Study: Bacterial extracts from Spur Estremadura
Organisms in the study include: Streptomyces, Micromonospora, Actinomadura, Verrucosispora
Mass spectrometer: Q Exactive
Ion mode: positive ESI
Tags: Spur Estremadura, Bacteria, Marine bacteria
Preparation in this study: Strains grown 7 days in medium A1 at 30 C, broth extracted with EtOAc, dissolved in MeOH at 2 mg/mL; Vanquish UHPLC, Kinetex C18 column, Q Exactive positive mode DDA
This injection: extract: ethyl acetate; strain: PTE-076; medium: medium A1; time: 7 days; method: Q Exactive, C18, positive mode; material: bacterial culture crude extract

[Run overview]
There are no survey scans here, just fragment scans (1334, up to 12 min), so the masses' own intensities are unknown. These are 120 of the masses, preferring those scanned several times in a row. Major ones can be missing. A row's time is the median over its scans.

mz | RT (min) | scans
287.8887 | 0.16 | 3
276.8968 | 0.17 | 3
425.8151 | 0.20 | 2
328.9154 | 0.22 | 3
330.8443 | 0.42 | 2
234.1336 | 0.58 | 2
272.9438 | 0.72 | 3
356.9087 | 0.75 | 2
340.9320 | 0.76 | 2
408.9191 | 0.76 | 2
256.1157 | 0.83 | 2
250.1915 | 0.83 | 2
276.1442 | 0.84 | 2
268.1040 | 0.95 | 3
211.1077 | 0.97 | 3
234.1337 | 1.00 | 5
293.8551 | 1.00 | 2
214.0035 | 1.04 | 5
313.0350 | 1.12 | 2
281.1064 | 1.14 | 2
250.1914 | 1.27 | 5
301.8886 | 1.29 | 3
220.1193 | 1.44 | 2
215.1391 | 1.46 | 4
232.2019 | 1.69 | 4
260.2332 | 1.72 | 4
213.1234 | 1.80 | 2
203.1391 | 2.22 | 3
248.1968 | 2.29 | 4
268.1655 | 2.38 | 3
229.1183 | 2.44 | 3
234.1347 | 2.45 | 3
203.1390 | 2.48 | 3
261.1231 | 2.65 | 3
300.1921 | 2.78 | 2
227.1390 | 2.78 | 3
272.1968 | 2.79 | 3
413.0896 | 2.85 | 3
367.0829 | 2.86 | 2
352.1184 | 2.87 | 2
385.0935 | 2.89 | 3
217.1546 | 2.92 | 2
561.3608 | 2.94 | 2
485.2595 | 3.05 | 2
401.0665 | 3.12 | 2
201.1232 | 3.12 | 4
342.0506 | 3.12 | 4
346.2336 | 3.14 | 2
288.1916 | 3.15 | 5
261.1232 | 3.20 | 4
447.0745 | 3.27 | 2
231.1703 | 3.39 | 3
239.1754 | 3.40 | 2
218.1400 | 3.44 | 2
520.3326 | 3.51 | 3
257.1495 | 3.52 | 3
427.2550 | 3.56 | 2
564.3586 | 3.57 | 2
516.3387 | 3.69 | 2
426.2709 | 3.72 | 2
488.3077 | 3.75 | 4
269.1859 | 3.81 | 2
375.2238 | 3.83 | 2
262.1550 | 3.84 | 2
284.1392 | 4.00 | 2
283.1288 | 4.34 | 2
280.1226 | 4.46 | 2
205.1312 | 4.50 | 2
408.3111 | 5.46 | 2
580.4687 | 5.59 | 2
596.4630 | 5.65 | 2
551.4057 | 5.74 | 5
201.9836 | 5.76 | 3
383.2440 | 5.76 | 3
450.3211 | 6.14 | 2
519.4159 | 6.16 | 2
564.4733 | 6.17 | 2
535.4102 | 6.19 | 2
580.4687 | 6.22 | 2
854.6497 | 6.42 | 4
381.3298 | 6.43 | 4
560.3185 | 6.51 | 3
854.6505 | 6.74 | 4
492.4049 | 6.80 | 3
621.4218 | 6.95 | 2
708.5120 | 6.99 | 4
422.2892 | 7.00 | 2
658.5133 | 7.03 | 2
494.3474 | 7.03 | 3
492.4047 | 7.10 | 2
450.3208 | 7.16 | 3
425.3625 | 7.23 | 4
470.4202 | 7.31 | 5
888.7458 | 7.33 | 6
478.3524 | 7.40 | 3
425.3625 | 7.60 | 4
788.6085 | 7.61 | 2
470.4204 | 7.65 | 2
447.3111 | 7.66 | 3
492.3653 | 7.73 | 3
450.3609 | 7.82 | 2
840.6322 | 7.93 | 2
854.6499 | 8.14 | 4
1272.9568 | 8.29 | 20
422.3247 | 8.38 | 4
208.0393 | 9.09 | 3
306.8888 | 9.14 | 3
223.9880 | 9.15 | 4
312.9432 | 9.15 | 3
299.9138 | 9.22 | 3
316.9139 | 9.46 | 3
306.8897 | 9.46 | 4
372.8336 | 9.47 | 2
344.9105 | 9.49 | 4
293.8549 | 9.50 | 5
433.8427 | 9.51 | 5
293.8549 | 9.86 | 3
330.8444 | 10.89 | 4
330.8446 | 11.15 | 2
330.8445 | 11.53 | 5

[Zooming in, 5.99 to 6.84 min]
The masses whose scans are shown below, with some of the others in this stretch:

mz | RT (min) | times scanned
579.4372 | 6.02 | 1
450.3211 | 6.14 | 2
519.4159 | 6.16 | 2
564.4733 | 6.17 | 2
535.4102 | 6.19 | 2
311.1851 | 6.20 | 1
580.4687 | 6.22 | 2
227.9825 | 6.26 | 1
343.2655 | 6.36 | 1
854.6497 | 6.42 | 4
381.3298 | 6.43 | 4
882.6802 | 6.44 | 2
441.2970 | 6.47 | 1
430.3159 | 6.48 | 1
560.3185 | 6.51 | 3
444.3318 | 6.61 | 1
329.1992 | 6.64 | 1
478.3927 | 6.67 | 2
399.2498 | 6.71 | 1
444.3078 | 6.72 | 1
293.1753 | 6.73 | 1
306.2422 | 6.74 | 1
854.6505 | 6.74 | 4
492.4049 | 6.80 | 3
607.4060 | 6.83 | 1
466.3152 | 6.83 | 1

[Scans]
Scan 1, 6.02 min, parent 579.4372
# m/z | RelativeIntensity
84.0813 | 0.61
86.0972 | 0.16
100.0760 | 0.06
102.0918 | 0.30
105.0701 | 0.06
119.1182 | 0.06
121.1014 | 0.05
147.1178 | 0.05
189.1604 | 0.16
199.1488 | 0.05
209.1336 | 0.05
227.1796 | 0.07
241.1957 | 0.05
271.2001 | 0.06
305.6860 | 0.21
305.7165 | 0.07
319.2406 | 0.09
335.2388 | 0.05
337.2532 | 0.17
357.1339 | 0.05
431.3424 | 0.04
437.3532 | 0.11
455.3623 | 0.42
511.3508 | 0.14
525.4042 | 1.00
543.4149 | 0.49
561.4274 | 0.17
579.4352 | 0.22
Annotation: Best ion formula, uncertain: C33H59N2O6+. Class: Steroids and steroid derivatives.
Peak assignments: m/z 579.4352 C33H59N2O6+ (precursor) | m/z 561.4274 C33H57N2O5+ | m/z 543.4149 C33H55N2O4+ | m/z 525.4042 C33H53N2O3+ | m/z 431.3424 C30H43N2+ | m/z 241.1957 C18H25+ | m/z 227.1796 C17H23+ | m/z 199.1488 C15H19+ | m/z 189.1604 C9H21N2O2+ | m/z 147.1178 C11H15+ | m/z 121.1014 C9H13+ | m/z 119.1182 C5H15N2O+ | m/z 105.0701 C8H9+ | m/z 102.0918 C5H12NO+ | m/z 100.0760 C5H10NO+ | m/z 86.0972 C5H12N+ | m/z 84.0813 C5H10N+

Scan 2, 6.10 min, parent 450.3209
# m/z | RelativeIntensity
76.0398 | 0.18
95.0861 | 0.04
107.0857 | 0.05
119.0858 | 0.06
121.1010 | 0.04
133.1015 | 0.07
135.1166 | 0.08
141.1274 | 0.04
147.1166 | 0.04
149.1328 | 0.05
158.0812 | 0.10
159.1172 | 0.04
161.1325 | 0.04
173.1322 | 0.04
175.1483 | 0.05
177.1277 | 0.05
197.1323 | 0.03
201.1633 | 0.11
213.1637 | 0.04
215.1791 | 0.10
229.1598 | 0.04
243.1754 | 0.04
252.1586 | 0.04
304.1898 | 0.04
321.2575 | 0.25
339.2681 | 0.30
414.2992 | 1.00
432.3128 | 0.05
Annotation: Glycoursodeoxycholic acid, C26H43NO5, [M+H]+, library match (level 2). SMILES C(CC(=O)NCC(=O)O)C(C)C1CCC2C3C(O)CC4CC(O)CCC4(C)C3CCC12C Ambiguous: glycodeoxycholic acid (CC(CCC(=O)NCC(=O)O)C1CCC2C3CCC4CC(O)CCC4(C)C3CC(O)C12C) fits too. Compound class: Steroids and steroid derivatives.
Peak assignments: m/z 432.3128 C26H42NO4+ | m/z 414.2992 C26H40NO3+ | m/z 339.2681 C24H35O+ | m/z 321.2575 C24H33+ | m/z 304.1898 C18H26NO3+ | m/z 229.1598 C16H21O+ | m/z 215.1791 C16H23+ | m/z 213.1637 C16H21+ | m/z 201.1633 C15H21+ | m/z 197.1323 C15H17+ | m/z 177.1277 C12H17O+ | m/z 175.1483 C13H19+ | m/z 161.1325 C12H17+ | m/z 159.1172 C12H15+ | m/z 158.0812 C7H12NO3+ | m/z 149.1328 C11H17+ | m/z 147.1166 C11H15+ | m/z 135.1166 C10H15+ | m/z 133.1015 C10H13+ | m/z 121.1010 C9H13+ | m/z 119.0858 C9H11+ | m/z 107.0857 C8H11+ | m/z 95.0861 C7H11+ | m/z 76.0398 C2H6NO2+

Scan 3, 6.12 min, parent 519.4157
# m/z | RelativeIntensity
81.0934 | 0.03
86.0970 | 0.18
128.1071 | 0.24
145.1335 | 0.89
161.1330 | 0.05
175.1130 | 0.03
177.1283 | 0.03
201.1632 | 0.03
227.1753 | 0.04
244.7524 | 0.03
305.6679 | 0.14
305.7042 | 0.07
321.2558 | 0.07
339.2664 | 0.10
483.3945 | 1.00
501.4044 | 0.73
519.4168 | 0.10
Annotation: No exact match. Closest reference: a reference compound, CC(CCC(=O)N1CCNCC1)C1CCC2C3C(O)CC4CC(O)CCC4(C)C3CCC12C ([M+H]+ 461.3738), shifted by +58.0419 (+C3H6O). So [M+H]+ of C31H54N2O4. The scaffold is a hypothesis.
Peak assignments: m/z 519.4168 C31H55N2O4+ (precursor) | m/z 501.4044 C31H53N2O3+ | m/z 483.3945 C31H51N2O2+ | m/z 227.1753 C12H23N2O2+ | m/z 201.1632 C15H21+ | m/z 177.1283 C12H17O+ | m/z 161.1330 C12H17+ | m/z 145.1335 C7H17N2O+ | m/z 128.1071 C7H14NO+

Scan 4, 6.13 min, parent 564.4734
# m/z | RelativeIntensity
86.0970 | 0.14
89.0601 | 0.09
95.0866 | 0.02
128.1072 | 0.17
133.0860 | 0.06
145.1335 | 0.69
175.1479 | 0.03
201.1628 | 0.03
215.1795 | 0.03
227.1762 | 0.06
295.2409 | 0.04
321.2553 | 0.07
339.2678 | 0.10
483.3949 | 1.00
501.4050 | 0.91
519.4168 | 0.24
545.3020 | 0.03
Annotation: C33H62N3O4+; most likely C33H58N2O4 as [M+NH4]+. No structure assigned.
Chance of each structure for C33H58N2O4 [M+NH4]+: CCCC(=O)NCCCCCNC(=O)CCC(C)C1CCC2C3CCC4CC(O)CCC4(C)C3CC(O)C12C (in silico) (0.15) | other (0.85)
Peak assignments: m/z 519.4168 C31H55N2O4+ | m/z 501.4050 C31H53N2O3+ | m/z 483.3949 C31H51N2O2+ | m/z 227.1762 C12H23N2O2+ | m/z 145.1335 C7H17N2O+ | m/z 128.1072 C7H14NO+ | m/z 86.0970 C5H12N+

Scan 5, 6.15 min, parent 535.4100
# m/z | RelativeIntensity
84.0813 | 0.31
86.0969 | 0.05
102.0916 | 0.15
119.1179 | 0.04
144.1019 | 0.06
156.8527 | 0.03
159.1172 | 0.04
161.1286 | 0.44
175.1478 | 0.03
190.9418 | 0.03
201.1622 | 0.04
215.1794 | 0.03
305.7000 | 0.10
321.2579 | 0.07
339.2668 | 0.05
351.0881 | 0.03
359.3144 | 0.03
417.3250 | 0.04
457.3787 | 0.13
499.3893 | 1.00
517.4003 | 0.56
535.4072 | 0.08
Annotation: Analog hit: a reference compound | CC(CCC(=O)NCCCCC(N)C(=O)O)C1CCC2C3CCC4CC(O)CCC4(C)C3CC(O)C12C | [M+H]+ | delta +14.0157 | +CH2. Likely C31H54N2O5, observed as [M+H]+. The formula is firmer than the structure.
Peak assignments: m/z 535.4072 C31H55N2O5+ (precursor) | m/z 517.4003 C31H53N2O4+ | m/z 499.3893 C31H51N2O3+ | m/z 161.1286 C7H17N2O2+ | m/z 159.1172 C12H15+ | m/z 144.1019 C7H14NO2+ | m/z 84.0813 C5H10N+

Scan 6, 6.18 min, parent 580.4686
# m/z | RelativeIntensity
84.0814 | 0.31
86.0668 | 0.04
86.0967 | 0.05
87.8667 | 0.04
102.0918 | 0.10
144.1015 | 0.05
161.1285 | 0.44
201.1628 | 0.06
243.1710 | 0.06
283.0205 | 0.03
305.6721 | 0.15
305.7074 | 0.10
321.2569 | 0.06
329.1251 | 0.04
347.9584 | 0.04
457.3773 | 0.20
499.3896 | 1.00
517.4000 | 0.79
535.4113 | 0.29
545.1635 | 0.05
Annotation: Mass differences fit C2H7N to 535.4113. Ranked ion formulas (unconfirmed): C33H62N3O5+ 0.52. Top candidate: [M+H]+ of C33H61N3O5. Assuming C33H62N3O5+: assigned ions: 535.4113 C31H55N2O5+, 517.4000 C31H53N2O4+, 499.3896 C31H51N2O3+, 243.1710 C12H23N2O3+, 161.1285 C7H17N2O2+, 144.1015 C7H14NO2+, 102.0918 C5H12NO+, 86.0967 C5H12N+, 84.0814 C5H10N+. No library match.

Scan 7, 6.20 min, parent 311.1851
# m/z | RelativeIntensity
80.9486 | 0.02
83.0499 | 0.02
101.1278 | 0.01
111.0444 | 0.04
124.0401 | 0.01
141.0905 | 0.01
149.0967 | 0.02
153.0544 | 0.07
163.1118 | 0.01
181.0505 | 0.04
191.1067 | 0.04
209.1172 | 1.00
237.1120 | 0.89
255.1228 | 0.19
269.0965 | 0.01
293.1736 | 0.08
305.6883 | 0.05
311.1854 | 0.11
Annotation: C17H27O5+; most likely C17H26O5 as [M+H]+. No structure assigned.
Peak assignments: m/z 311.1854 C17H27O5+ (precursor) | m/z 293.1736 C17H25O4+ | m/z 255.1228 C13H19O5+ | m/z 237.1120 C13H17O4+ | m/z 209.1172 C12H17O3+ | m/z 191.1067 C12H15O2+ | m/z 181.0505 C9H9O4+ | m/z 153.0544 C8H9O3+

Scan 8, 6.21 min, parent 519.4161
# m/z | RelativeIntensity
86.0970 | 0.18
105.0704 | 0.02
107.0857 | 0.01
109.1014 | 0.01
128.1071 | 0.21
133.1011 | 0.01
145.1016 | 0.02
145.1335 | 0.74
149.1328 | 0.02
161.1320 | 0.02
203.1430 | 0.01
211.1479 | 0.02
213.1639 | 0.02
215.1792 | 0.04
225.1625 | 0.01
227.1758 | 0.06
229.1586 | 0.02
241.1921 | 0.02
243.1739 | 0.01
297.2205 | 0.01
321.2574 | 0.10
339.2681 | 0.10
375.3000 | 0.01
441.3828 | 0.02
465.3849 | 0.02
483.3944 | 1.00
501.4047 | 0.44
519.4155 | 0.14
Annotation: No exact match. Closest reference: a known compound, CC(CCC(=O)N1CCNCC1)C1CCC2C3CCC4CC(O)CCC4(C)C3CC(O)C12C ([M+H]+ 461.3738), shifted by +58.0419 (+C3H6O). Formula C31H54N2O4, [M+H]+. The formula is firmer than the structure.
Peak assignments: m/z 519.4155 C31H55N2O4+ (precursor) | m/z 501.4047 C31H53N2O3+ | m/z 483.3944 C31H51N2O2+ | m/z 243.1739 C17H23O+ | m/z 229.1586 C16H21O+ | m/z 227.1758 C12H23N2O2+ | m/z 215.1792 C16H23+ | m/z 213.1639 C16H21+ | m/z 211.1479 C16H19+ | m/z 203.1430 C14H19O+ | m/z 161.1320 C12H17+ | m/z 149.1328 C11H17+ | m/z 145.1335 C7H17N2O+ | m/z 145.1016 C11H13+ | m/z 109.1014 C8H13+ | m/z 107.0857 C8H11+ | m/z 105.0704 C8H9+

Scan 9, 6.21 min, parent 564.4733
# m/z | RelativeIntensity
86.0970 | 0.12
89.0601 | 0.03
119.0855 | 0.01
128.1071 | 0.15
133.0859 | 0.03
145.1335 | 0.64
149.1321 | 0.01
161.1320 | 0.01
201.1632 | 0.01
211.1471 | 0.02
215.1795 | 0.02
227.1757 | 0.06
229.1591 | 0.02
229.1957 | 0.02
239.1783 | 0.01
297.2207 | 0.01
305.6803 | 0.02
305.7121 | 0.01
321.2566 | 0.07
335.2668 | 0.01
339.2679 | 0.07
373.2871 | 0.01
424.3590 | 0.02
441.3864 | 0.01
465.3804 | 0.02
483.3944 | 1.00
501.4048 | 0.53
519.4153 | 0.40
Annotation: Ion formula C33H62N3O4+; adduct and structure open.
Peak assignments: m/z 519.4153 C31H55N2O4+ | m/z 501.4048 C31H53N2O3+ | m/z 483.3944 C31H51N2O2+ | m/z 227.1757 C12H23N2O2+ | m/z 145.1335 C7H17N2O+ | m/z 128.1071 C7H14NO+ | m/z 86.0970 C5H12N+

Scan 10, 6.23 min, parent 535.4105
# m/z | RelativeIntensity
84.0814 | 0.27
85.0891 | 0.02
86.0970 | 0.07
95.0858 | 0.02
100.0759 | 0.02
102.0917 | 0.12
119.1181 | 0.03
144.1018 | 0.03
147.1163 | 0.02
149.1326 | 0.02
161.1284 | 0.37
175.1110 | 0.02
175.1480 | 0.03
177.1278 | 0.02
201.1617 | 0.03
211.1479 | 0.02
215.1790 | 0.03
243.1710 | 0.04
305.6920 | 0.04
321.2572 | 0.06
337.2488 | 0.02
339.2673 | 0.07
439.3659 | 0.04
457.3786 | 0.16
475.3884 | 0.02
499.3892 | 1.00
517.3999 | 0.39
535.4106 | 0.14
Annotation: Level 3: related to the [M+H]+ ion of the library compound, CC(CCC(=O)OCC(C)(C)N)C1CCC2C3CCC4CC(O)CCC4(C)C3CC(O)C12C, with +C3H5NO (+71.0371 Da). That gives C31H54N2O5 ([M+H]+). The scaffold is a hypothesis.
Peak assignments: m/z 535.4106 C31H55N2O5+ (precursor) | m/z 517.3999 C31H53N2O4+ | m/z 499.3892 C31H51N2O3+ | m/z 243.1710 C12H23N2O3+ | m/z 215.1790 C16H23+ | m/z 211.1479 C16H19+ | m/z 177.1278 C12H17O+ | m/z 175.1480 C13H19+ | m/z 161.1284 C7H17N2O2+ | m/z 149.1326 C11H17+ | m/z 147.1163 C11H15+ | m/z 100.0759 C5H10NO+ | m/z 95.0858 C7H11+

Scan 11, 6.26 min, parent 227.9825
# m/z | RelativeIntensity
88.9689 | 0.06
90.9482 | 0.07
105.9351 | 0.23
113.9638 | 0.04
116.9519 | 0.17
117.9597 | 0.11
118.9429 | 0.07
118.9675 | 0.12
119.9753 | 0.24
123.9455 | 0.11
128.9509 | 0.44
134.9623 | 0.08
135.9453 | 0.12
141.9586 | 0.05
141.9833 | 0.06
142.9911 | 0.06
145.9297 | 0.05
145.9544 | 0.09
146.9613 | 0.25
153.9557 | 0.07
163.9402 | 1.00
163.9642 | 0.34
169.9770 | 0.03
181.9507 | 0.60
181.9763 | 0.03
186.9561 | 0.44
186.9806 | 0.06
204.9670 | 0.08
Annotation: Reads as inorganic or metal-containing ion.

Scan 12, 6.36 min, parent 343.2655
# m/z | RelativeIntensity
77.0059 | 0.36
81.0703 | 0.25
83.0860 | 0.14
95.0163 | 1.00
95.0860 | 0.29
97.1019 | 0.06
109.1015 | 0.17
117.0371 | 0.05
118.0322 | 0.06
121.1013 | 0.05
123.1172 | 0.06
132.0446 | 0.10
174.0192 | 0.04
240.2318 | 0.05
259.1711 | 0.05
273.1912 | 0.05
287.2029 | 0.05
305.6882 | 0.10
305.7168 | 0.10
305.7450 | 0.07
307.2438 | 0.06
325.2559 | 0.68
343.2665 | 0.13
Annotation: C20H39O2S+; most likely C20H38O2S as [M+H]+. No structure assigned.
Chance of each structure for C20H38O2S [M+H]+: CCCCCC=CCC=CCCCCCCCCS(=O)CCO (in silico) (0.18) | other (0.82)
Peak assignments: m/z 343.2665 C20H39O2S+ (precursor) | m/z 325.2559 C20H37OS+ | m/z 287.2029 C16H31O2S+ | m/z 123.1172 C9H15+ | m/z 121.1013 C9H13+ | m/z 117.0371 C5H9OS+ | m/z 109.1015 C8H13+ | m/z 97.1019 C7H13+ | m/z 95.0860 C7H11+ | m/z 95.0163 C2H7O2S+ | m/z 83.0860 C6H11+ | m/z 81.0703 C6H9+ | m/z 77.0059 C2H5OS+

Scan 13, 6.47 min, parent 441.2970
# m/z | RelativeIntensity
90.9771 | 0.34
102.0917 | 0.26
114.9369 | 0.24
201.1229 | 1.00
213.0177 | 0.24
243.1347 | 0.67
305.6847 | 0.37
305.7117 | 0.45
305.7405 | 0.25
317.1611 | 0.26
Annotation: Ion formula C26H42NaO4+; adduct and structure open. Another ion of the same compound would help confirm this. Much of the strong signal is not assigned to this ion.

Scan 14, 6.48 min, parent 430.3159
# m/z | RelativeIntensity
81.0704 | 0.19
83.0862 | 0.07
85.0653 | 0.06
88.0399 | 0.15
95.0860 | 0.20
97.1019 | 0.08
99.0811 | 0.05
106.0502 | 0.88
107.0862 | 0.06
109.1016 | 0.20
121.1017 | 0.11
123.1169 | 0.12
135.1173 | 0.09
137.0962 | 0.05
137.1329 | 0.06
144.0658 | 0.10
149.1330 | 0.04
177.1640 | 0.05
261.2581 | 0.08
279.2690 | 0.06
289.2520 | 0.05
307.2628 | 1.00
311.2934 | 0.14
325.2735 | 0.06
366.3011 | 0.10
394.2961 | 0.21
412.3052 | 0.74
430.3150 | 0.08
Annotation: C23H44NO6+; most likely C23H43NO6 as [M+H]+. No structure assigned.
Peak assignments: m/z 430.3150 C23H44NO6+ (precursor) | m/z 412.3052 C23H42NO5+ | m/z 394.2961 C23H40NO4+ | m/z 366.3011 C22H40NO3+ | m/z 325.2735 C20H37O3+ | m/z 311.2934 C20H39O2+ | m/z 307.2628 C20H35O2+ | m/z 289.2520 C20H33O+ | m/z 279.2690 C19H35O+ | m/z 261.2581 C19H33+ | m/z 177.1640 C13H21+ | m/z 149.1330 C11H17+ | m/z 144.0658 C6H10NO3+ | m/z 137.1329 C10H17+ | m/z 137.0962 C9H13O+ | m/z 135.1173 C10H15+ | m/z 123.1169 C9H15+ | m/z 121.1017 C9H13+ | m/z 109.1016 C8H13+ | m/z 107.0862 C8H11+ | m/z 106.0502 C3H8NO3+ | m/z 99.0811 C6H11O+ | m/z 97.1019 C7H13+ | m/z 95.0860 C7H11+ | m/z 88.0399 C3H6NO2+ | m/z 85.0653 C5H9O+ | m/z 83.0862 C6H11+ | m/z 81.0704 C6H9+

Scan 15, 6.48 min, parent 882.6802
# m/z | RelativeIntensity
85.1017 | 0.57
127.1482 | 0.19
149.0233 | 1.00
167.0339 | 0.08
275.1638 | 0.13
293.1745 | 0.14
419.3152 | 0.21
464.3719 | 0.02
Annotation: By mass alone: 127.1482 C9H19+, 85.1017 C6H13+. No confident formula. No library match.

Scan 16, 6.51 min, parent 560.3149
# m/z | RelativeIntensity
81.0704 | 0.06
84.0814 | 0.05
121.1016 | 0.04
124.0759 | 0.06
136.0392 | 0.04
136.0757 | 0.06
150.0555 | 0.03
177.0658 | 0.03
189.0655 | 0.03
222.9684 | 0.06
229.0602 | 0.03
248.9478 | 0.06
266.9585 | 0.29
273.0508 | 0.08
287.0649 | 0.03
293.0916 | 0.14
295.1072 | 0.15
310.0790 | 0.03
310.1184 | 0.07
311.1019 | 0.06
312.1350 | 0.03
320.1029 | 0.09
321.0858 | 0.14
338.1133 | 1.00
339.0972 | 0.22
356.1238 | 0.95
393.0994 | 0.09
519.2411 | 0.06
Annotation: By mass alone: 136.0757 C8H10NO+, 124.0759 C7H10NO+, 84.0814 C5H10N+, 81.0704 C6H9+. No confident formula. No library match.

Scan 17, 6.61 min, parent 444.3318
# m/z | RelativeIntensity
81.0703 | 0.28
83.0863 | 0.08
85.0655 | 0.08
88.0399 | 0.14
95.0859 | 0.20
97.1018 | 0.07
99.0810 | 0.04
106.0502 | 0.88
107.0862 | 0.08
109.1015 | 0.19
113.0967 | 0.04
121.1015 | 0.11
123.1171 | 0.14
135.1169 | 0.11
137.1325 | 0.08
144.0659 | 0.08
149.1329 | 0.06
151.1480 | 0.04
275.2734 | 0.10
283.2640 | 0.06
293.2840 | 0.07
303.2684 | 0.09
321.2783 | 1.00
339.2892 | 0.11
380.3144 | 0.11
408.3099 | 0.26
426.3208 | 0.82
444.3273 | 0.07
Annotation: C24H46NO6+; most likely C24H45NO6 as [M+H]+. No structure assigned.
Peak assignments: m/z 444.3273 C24H46NO6+ (precursor) | m/z 426.3208 C24H44NO5+ | m/z 408.3099 C24H42NO4+ | m/z 339.2892 C21H39O3+ | m/z 321.2783 C21H37O2+ | m/z 303.2684 C21H35O+ | m/z 293.2840 C20H37O+ | m/z 283.2640 C18H35O2+ | m/z 275.2734 C20H35+ | m/z 151.1480 C11H19+ | m/z 149.1329 C11H17+ | m/z 144.0659 C6H10NO3+ | m/z 137.1325 C10H17+ | m/z 135.1169 C10H15+ | m/z 123.1171 C9H15+ | m/z 121.1015 C9H13+ | m/z 113.0967 C7H13O+ | m/z 109.1015 C8H13+ | m/z 107.0862 C8H11+ | m/z 106.0502 C3H8NO3+ | m/z 99.0810 C6H11O+ | m/z 97.1018 C7H13+ | m/z 95.0859 C7H11+ | m/z 88.0399 C3H6NO2+ | m/z 85.0655 C5H9O+ | m/z 83.0863 C6H11+ | m/z 81.0703 C6H9+

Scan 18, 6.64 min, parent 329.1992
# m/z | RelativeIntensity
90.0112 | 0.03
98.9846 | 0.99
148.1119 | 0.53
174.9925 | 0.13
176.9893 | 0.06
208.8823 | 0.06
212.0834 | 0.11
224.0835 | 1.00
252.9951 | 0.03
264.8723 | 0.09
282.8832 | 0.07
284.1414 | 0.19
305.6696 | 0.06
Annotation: Mass differences fit C2H7N to 284.1414. By mass alone: 148.1119 C10H14N+. No confident formula. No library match.

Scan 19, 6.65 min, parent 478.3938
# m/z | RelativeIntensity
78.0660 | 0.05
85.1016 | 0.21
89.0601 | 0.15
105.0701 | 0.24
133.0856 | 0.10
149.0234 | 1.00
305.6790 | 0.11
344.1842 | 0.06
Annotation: By mass alone: 105.0701 C8H9+, 89.0601 C4H9O2+, 85.1016 C6H13+. No confident formula. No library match.

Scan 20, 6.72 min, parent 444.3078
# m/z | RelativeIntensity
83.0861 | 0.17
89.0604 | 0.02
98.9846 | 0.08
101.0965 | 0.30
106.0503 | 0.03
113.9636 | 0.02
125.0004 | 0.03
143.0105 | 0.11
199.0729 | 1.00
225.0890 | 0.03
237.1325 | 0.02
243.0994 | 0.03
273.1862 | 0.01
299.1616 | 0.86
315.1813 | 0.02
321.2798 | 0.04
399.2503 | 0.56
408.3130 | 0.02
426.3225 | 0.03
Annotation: C20H47NO7P+; most likely C20H43O7P as [M+NH4]+. No structure assigned.
Chance of each structure for C20H43O7P [M+NH4]+: CCCCCCOCCOP(=O)(OCCOCCCC)OCCOCCCC (in silico) (0.10) | other (0.90)
Peak assignments: m/z 399.2503 C18H40O7P+ | m/z 299.1616 C12H28O6P+ | m/z 199.0729 C6H16O5P+ | m/z 143.0105 C2H8O5P+ | m/z 101.0965 C6H13O+ | m/z 98.9846 H4O4P+ | m/z 83.0861 C6H11+

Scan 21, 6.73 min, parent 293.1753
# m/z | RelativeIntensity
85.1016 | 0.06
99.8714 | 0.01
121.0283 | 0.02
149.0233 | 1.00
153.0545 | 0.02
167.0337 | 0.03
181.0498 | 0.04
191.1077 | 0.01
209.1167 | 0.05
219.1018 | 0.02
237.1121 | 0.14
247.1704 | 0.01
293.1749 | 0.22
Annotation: C17H25O4+; most likely C17H24O4 as [M+H]+. No structure assigned.
Peak assignments: m/z 293.1749 C17H25O4+ (precursor) | m/z 237.1121 C13H17O4+ | m/z 209.1167 C12H17O3+ | m/z 181.0498 C9H9O4+ | m/z 149.0233 C8H5O3+ | m/z 85.1016 C6H13+

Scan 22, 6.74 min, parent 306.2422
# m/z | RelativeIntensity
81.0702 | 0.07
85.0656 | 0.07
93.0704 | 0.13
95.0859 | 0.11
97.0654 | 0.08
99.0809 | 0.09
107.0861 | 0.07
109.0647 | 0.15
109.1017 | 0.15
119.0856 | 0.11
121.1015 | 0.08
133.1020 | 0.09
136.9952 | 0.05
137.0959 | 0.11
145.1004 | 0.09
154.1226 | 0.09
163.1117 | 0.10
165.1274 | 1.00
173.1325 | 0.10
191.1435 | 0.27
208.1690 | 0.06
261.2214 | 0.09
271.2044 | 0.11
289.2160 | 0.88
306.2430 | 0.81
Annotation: Best ion formula, uncertain: C19H32NO2+.
Peak assignments: m/z 306.2430 C19H32NO2+ (precursor) | m/z 289.2160 C19H29O2+ | m/z 261.2214 C18H29O+ | m/z 208.1690 C13H22NO+ | m/z 191.1435 C13H19O+ | m/z 173.1325 C13H17+ | m/z 165.1274 C11H17O+ | m/z 163.1117 C11H15O+ | m/z 154.1226 C9H16NO+ | m/z 145.1004 C11H13+ | m/z 137.0959 C9H13O+ | m/z 133.1020 C10H13+ | m/z 121.1015 C9H13+ | m/z 119.0856 C9H11+ | m/z 109.1017 C8H13+ | m/z 109.0647 C7H9O+ | m/z 107.0861 C8H11+ | m/z 99.0809 C6H11O+ | m/z 97.0654 C6H9O+ | m/z 95.0859 C7H11+ | m/z 93.0704 C7H9+ | m/z 85.0656 C5H9O+ | m/z 81.0702 C6H9+

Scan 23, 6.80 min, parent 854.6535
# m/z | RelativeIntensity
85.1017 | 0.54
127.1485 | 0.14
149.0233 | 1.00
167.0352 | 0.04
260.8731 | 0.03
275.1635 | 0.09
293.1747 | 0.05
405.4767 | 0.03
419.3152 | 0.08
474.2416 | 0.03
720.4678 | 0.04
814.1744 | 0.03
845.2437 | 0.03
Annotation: Best ion formula, uncertain: C52H88NO8+. Another ion of the same compound would help confirm this.
Peak assignments: m/z 419.3152 C26H43O4+ | m/z 293.1747 C17H25O4+ | m/z 275.1635 C17H23O3+ | m/z 149.0233 C8H5O3+ | m/z 127.1485 C9H19+ | m/z 85.1017 C6H13+

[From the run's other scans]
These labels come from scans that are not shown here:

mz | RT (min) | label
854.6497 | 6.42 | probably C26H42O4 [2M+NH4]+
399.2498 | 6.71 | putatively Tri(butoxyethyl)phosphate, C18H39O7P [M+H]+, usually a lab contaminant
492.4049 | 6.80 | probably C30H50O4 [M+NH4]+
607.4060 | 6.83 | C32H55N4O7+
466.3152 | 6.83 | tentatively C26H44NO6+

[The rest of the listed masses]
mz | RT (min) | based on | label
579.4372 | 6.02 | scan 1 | tentatively C33H59N2O6+
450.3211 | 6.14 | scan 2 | putatively Glycoursodeoxycholic acid or an isomer, C26H43NO5 [M+H]+
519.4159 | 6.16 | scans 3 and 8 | probably C31H54N2O4 [M+H]+
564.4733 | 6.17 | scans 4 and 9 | probably C33H58N2O4 [M+NH4]+
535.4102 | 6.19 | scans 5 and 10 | probably C31H54N2O5 [M+H]+
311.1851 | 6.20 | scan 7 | probably C17H26O5 [M+H]+
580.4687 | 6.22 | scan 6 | unassigned
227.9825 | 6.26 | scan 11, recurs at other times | probably an inorganic or metal-containing ion (perhaps background, or a peak's tail)
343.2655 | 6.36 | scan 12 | probably C20H38O2S [M+H]+
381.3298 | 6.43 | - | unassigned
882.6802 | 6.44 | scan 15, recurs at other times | unassigned (perhaps background, or a peak's tail)
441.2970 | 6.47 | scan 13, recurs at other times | probably C26H42NaO4+ (the spectrum may be mixed) (perhaps background, or a peak's tail)
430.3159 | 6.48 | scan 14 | probably C23H43NO6 [M+H]+
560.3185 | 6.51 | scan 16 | unassigned
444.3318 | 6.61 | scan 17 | probably C24H45NO6 [M+H]+
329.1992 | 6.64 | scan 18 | unassigned
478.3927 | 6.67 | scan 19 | unassigned
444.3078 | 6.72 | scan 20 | probably C20H43O7P [M+NH4]+
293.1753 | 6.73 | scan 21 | probably C17H24O4 [M+H]+
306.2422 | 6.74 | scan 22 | tentatively C19H32NO2+
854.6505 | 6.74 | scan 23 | tentatively C52H88NO8+